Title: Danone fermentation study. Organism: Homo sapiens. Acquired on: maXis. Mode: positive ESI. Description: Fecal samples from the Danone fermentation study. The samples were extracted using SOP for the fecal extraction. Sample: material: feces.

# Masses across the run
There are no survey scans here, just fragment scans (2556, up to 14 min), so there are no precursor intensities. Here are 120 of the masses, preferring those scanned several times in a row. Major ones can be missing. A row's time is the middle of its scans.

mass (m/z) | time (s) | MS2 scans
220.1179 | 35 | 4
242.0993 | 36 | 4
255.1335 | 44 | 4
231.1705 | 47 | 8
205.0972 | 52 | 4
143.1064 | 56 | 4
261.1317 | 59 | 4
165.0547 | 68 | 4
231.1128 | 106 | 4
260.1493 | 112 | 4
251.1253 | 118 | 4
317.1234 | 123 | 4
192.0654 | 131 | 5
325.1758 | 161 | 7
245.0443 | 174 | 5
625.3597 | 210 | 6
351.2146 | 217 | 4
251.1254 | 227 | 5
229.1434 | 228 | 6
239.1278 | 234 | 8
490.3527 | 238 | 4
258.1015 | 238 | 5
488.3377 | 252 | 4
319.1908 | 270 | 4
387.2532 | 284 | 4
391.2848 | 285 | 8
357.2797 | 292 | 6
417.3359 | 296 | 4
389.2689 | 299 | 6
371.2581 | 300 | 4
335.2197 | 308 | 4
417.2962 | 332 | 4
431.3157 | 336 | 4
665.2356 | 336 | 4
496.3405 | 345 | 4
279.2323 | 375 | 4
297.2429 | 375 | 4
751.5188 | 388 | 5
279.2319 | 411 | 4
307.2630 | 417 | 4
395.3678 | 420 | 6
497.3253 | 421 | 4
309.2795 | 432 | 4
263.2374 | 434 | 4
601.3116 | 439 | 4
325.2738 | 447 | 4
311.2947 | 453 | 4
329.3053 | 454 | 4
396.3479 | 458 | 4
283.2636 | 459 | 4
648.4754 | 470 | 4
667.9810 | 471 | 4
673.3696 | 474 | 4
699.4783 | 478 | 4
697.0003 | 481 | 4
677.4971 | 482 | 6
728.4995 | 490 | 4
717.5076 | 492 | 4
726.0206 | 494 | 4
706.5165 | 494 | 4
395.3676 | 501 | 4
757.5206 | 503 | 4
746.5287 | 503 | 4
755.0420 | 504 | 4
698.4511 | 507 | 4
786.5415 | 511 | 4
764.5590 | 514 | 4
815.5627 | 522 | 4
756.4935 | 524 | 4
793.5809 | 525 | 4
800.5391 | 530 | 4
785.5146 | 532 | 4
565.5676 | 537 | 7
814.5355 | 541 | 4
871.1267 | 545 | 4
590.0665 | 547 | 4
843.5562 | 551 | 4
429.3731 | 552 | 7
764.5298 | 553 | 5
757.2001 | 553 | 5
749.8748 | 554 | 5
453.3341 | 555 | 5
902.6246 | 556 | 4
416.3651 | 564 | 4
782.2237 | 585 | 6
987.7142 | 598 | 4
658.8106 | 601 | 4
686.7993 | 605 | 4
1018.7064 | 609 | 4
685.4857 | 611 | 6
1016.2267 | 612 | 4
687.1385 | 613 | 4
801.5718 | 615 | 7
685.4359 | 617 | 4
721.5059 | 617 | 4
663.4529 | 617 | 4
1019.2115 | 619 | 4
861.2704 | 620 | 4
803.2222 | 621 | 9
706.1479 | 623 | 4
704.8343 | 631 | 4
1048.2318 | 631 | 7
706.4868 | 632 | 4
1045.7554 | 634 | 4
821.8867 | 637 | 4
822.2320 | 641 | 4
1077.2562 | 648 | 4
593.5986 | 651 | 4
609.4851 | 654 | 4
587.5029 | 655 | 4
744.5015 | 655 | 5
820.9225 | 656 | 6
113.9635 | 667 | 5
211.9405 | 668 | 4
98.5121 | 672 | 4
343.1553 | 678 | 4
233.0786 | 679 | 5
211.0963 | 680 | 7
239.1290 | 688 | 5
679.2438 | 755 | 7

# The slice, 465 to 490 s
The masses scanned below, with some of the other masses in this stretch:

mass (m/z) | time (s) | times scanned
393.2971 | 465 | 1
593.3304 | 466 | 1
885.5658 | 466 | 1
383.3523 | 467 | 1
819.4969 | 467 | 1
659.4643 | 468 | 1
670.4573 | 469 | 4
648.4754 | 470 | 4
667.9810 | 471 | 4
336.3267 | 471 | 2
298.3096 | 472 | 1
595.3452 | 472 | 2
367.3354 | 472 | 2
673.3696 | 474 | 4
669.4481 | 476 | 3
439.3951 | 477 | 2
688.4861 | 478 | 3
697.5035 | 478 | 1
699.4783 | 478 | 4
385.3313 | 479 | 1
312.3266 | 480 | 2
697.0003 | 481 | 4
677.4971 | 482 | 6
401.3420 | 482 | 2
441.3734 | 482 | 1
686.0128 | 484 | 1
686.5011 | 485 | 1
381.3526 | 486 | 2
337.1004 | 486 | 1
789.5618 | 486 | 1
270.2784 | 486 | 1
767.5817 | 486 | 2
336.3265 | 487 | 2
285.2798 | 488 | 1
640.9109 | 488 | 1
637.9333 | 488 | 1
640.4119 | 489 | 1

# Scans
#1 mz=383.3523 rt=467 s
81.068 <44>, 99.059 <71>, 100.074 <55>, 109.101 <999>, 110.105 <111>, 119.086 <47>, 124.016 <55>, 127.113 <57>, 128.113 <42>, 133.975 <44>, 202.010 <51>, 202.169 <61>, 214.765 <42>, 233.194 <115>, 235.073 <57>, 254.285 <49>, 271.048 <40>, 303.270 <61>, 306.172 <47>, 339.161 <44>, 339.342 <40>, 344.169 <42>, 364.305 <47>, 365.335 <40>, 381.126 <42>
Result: Ion formula C24H47O3+; adduct and structure open.
Annotated peaks:
- m/z 119.086 C9H11+
- m/z 109.101 C8H13+

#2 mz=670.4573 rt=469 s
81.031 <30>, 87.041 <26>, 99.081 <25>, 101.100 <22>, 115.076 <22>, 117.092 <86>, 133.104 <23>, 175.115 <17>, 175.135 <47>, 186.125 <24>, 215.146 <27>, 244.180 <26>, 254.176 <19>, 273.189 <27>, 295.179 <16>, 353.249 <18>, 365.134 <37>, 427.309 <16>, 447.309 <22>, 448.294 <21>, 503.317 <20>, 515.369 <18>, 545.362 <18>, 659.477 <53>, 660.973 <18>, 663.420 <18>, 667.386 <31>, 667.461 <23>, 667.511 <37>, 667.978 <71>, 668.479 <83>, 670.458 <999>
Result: Fragments with one fitting formula: 115.076 C6H11O2+, 99.081 C6H11O+.

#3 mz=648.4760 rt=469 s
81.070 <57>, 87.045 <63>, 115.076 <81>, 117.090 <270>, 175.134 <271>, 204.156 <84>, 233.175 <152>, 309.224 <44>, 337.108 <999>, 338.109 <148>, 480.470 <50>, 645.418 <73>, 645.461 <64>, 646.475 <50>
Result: Fragments with one fitting formula: 115.076 C6H11O2+, 81.070 C6H9+.

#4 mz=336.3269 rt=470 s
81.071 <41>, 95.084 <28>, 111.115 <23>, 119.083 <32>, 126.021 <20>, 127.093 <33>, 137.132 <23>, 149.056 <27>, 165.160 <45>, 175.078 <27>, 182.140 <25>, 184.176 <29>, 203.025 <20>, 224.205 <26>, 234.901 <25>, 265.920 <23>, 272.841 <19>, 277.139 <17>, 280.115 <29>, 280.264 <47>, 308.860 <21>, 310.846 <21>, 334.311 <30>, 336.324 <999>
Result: Ion formula C22H42NO+; adduct and structure open. A better scan would help confirm this.

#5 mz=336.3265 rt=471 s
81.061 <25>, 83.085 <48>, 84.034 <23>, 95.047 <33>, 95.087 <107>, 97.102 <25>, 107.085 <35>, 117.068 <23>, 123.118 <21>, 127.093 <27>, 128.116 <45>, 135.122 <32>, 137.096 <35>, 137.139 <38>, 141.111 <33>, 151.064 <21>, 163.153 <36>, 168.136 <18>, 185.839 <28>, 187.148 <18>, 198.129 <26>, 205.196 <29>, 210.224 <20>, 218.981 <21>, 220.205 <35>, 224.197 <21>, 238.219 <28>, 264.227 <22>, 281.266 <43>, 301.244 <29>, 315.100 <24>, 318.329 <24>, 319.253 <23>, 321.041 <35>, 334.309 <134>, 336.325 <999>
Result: Tentative composition C22H42NO+.

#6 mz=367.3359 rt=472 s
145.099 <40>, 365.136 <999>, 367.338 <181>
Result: Ion formula C27H43+; adduct and structure open. A better scan would help confirm this. Much of the strong signal is not assigned to this ion.

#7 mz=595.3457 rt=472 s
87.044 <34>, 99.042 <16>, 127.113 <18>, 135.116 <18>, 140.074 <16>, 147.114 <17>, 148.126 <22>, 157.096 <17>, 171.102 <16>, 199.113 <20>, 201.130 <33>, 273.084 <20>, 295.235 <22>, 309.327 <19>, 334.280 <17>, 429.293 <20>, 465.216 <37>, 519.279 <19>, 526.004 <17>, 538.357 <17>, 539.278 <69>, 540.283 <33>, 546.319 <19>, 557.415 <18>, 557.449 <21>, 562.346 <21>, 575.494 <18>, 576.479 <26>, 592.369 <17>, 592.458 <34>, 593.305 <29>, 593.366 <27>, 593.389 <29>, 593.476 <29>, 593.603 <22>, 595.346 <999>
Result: Tentative composition C30H52NaO10+. This ion alone may not settle the call.

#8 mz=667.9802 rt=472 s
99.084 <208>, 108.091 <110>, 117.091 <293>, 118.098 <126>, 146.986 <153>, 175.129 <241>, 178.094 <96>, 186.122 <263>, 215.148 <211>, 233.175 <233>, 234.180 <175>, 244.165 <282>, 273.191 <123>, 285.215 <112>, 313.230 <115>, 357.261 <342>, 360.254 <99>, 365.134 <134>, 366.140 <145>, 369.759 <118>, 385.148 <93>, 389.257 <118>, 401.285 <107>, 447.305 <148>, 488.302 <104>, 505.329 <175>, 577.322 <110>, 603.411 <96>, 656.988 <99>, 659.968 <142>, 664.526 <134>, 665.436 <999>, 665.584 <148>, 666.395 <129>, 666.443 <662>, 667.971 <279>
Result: Fragments with one fitting formula: 118.098 C4H12N3O+, 117.091 C6H13O2+.

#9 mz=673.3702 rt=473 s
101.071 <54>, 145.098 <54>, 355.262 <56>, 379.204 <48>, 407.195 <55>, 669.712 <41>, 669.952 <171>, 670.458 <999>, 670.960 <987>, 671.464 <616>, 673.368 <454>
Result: Tentative composition C39H54NaO8+. This ion alone may not settle the call. Much of the strong signal is not assigned to this ion.

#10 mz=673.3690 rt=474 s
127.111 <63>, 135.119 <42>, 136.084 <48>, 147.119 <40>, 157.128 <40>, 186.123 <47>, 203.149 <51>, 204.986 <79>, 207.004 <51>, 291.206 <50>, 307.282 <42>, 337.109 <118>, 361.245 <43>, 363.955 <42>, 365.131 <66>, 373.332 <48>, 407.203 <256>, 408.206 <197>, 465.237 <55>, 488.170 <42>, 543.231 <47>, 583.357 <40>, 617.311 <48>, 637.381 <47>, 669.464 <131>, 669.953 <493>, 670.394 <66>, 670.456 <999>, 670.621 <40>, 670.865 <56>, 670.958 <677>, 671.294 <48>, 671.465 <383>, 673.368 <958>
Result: Tentative composition C39H54NaO8+. This ion alone may not settle the call. Much of the strong signal is not assigned to this ion.

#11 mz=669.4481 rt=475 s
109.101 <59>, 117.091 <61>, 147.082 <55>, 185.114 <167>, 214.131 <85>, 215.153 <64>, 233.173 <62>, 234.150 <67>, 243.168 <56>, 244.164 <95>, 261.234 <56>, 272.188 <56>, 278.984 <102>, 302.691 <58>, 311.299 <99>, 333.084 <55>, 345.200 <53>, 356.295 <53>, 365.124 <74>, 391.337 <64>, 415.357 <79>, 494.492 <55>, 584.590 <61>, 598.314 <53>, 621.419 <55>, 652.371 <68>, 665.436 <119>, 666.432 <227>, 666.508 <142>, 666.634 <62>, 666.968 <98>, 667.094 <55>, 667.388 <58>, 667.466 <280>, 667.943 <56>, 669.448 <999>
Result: Fragments with one fitting formula: 117.091 C6H13O2+, 109.101 C8H13+.

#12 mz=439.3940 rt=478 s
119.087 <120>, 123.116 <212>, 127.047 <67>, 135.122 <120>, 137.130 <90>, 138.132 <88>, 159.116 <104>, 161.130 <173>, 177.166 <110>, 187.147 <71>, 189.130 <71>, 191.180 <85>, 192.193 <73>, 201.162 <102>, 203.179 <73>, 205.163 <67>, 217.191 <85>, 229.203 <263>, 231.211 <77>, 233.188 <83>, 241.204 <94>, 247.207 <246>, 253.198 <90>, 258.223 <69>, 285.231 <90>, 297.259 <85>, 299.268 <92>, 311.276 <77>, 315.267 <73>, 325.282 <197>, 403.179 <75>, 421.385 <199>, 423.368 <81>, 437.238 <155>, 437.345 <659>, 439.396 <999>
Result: Fragments with one fitting formula: 159.116 C12H15+, 123.116 C9H15+.

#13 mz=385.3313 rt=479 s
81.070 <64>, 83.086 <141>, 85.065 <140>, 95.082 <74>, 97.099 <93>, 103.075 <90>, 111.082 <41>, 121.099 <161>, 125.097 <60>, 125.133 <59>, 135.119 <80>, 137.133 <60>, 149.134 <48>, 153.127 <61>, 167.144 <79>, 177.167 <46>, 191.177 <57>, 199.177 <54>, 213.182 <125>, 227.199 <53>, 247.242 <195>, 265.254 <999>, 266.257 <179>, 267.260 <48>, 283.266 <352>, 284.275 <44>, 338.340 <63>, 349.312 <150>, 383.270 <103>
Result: Ion formula C23H45O4+; adduct and structure open. A better scan would help confirm this.

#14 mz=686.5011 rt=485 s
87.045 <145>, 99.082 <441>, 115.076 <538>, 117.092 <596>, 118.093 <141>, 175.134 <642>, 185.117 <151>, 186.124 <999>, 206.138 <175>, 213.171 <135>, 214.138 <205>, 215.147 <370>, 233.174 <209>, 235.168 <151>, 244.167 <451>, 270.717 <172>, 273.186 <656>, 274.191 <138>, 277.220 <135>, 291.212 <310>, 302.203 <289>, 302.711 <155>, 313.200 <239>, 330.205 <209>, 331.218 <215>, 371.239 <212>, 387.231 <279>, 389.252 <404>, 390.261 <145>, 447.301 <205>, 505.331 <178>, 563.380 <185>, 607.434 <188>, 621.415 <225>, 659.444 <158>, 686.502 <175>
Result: Fragments with one fitting formula: 117.092 C6H13O2+, 115.076 C6H11O2+, 87.045 C4H7O2+.

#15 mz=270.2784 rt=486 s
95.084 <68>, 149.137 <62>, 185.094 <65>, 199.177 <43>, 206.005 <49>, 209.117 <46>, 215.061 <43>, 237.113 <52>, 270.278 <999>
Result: Tentative composition C17H36NO+. A better scan would help confirm this.

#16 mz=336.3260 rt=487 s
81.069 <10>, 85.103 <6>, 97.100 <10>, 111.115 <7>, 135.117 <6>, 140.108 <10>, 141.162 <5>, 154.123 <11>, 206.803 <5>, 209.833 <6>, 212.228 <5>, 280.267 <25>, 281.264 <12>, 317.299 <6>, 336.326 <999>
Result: Tentative composition C22H42NO+. A better scan would help confirm this.

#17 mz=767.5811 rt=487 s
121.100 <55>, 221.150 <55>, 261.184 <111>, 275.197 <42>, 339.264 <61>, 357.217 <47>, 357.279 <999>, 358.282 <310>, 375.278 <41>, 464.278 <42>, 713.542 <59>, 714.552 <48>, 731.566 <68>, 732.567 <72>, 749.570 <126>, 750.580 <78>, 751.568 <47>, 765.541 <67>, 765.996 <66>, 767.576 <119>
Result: Tentatively CC(CCC(=O)OC(=O)CCC(C)C1CCC2C3C(O)CC4CC(O)CCC4(C)C3CCC12C)C1CCC2C3C(O)CC4CC(O)CCC4(C)C3CCC12C or a related isomer (C48H78O7, [M+H]+). Likely class: Steroids and steroid derivatives. A better scan would help confirm this.
Annotated peaks:
- m/z 767.576 precursor
- m/z 749.570 C48H77O6+ (H2O lost)
- m/z 357.279 C24H37O2+
- m/z 261.184 C17H25O2+
- m/z 121.100 C9H13+

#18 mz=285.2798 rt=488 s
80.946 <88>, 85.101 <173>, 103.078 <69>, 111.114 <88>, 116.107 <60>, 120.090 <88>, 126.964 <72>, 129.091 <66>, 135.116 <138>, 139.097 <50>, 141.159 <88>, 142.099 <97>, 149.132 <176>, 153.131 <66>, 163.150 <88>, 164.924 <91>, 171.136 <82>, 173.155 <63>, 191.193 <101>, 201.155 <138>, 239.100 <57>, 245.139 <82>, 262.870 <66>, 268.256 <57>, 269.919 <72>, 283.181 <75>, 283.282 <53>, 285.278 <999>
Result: Ion formula C18H37O2+; adduct and structure open. A better scan would help confirm this.

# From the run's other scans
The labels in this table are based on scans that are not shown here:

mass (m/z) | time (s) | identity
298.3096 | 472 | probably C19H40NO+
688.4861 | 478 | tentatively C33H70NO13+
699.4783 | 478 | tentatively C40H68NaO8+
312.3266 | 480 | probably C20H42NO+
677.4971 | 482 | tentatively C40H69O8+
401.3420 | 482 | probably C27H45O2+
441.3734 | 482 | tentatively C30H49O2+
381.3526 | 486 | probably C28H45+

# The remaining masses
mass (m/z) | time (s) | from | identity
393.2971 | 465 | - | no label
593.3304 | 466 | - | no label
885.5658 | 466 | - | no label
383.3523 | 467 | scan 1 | C24H47O3+
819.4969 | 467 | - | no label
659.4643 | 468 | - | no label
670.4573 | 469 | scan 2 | no label
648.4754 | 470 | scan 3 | no label
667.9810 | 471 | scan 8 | no label
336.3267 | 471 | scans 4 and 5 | probably C22H42NO+
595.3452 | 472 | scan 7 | tentatively C30H52NaO10+
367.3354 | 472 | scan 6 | probably C27H43+ (the spectrum may be mixed)
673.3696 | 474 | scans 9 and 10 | tentatively C39H54NaO8+ (the spectrum may be mixed)
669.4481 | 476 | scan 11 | no label
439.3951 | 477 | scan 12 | no label
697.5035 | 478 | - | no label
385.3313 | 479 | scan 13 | probably C23H45O4+
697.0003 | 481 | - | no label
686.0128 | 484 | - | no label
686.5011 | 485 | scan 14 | no label
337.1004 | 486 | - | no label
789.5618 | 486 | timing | probably [M+Na]+ of the molecule that gives 767.5817 (C48H78O7)
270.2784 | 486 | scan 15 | tentatively C17H36NO+
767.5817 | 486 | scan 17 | tentatively CC(CCC(=O)OC(=O)CCC(C)C1CCC2C3C(O)CC4CC(O)CCC4(C)C3CCC12C)C1CCC2C3C(O)CC4CC(O)CCC4(C)C3CCC12C or an isomer, C48H78O7 [M+H]+
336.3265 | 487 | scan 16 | tentatively C22H42NO+
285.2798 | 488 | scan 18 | probably C18H37O2+
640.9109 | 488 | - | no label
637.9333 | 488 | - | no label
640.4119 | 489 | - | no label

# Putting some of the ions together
- At 486 s, 2 masses probably come from one molecule, tentatively CC(CCC(=O)OC(=O)CCC(C)C1CCC2C3C(O)CC4CC(O)CCC4(C)C3CCC12C)C1CCC2C3C(O)CC4CC(O)CCC4(C)C3CCC12C or an isomer (C48H78O7): 767.5817 [M+H]+ and 789.5618 [M+Na]+.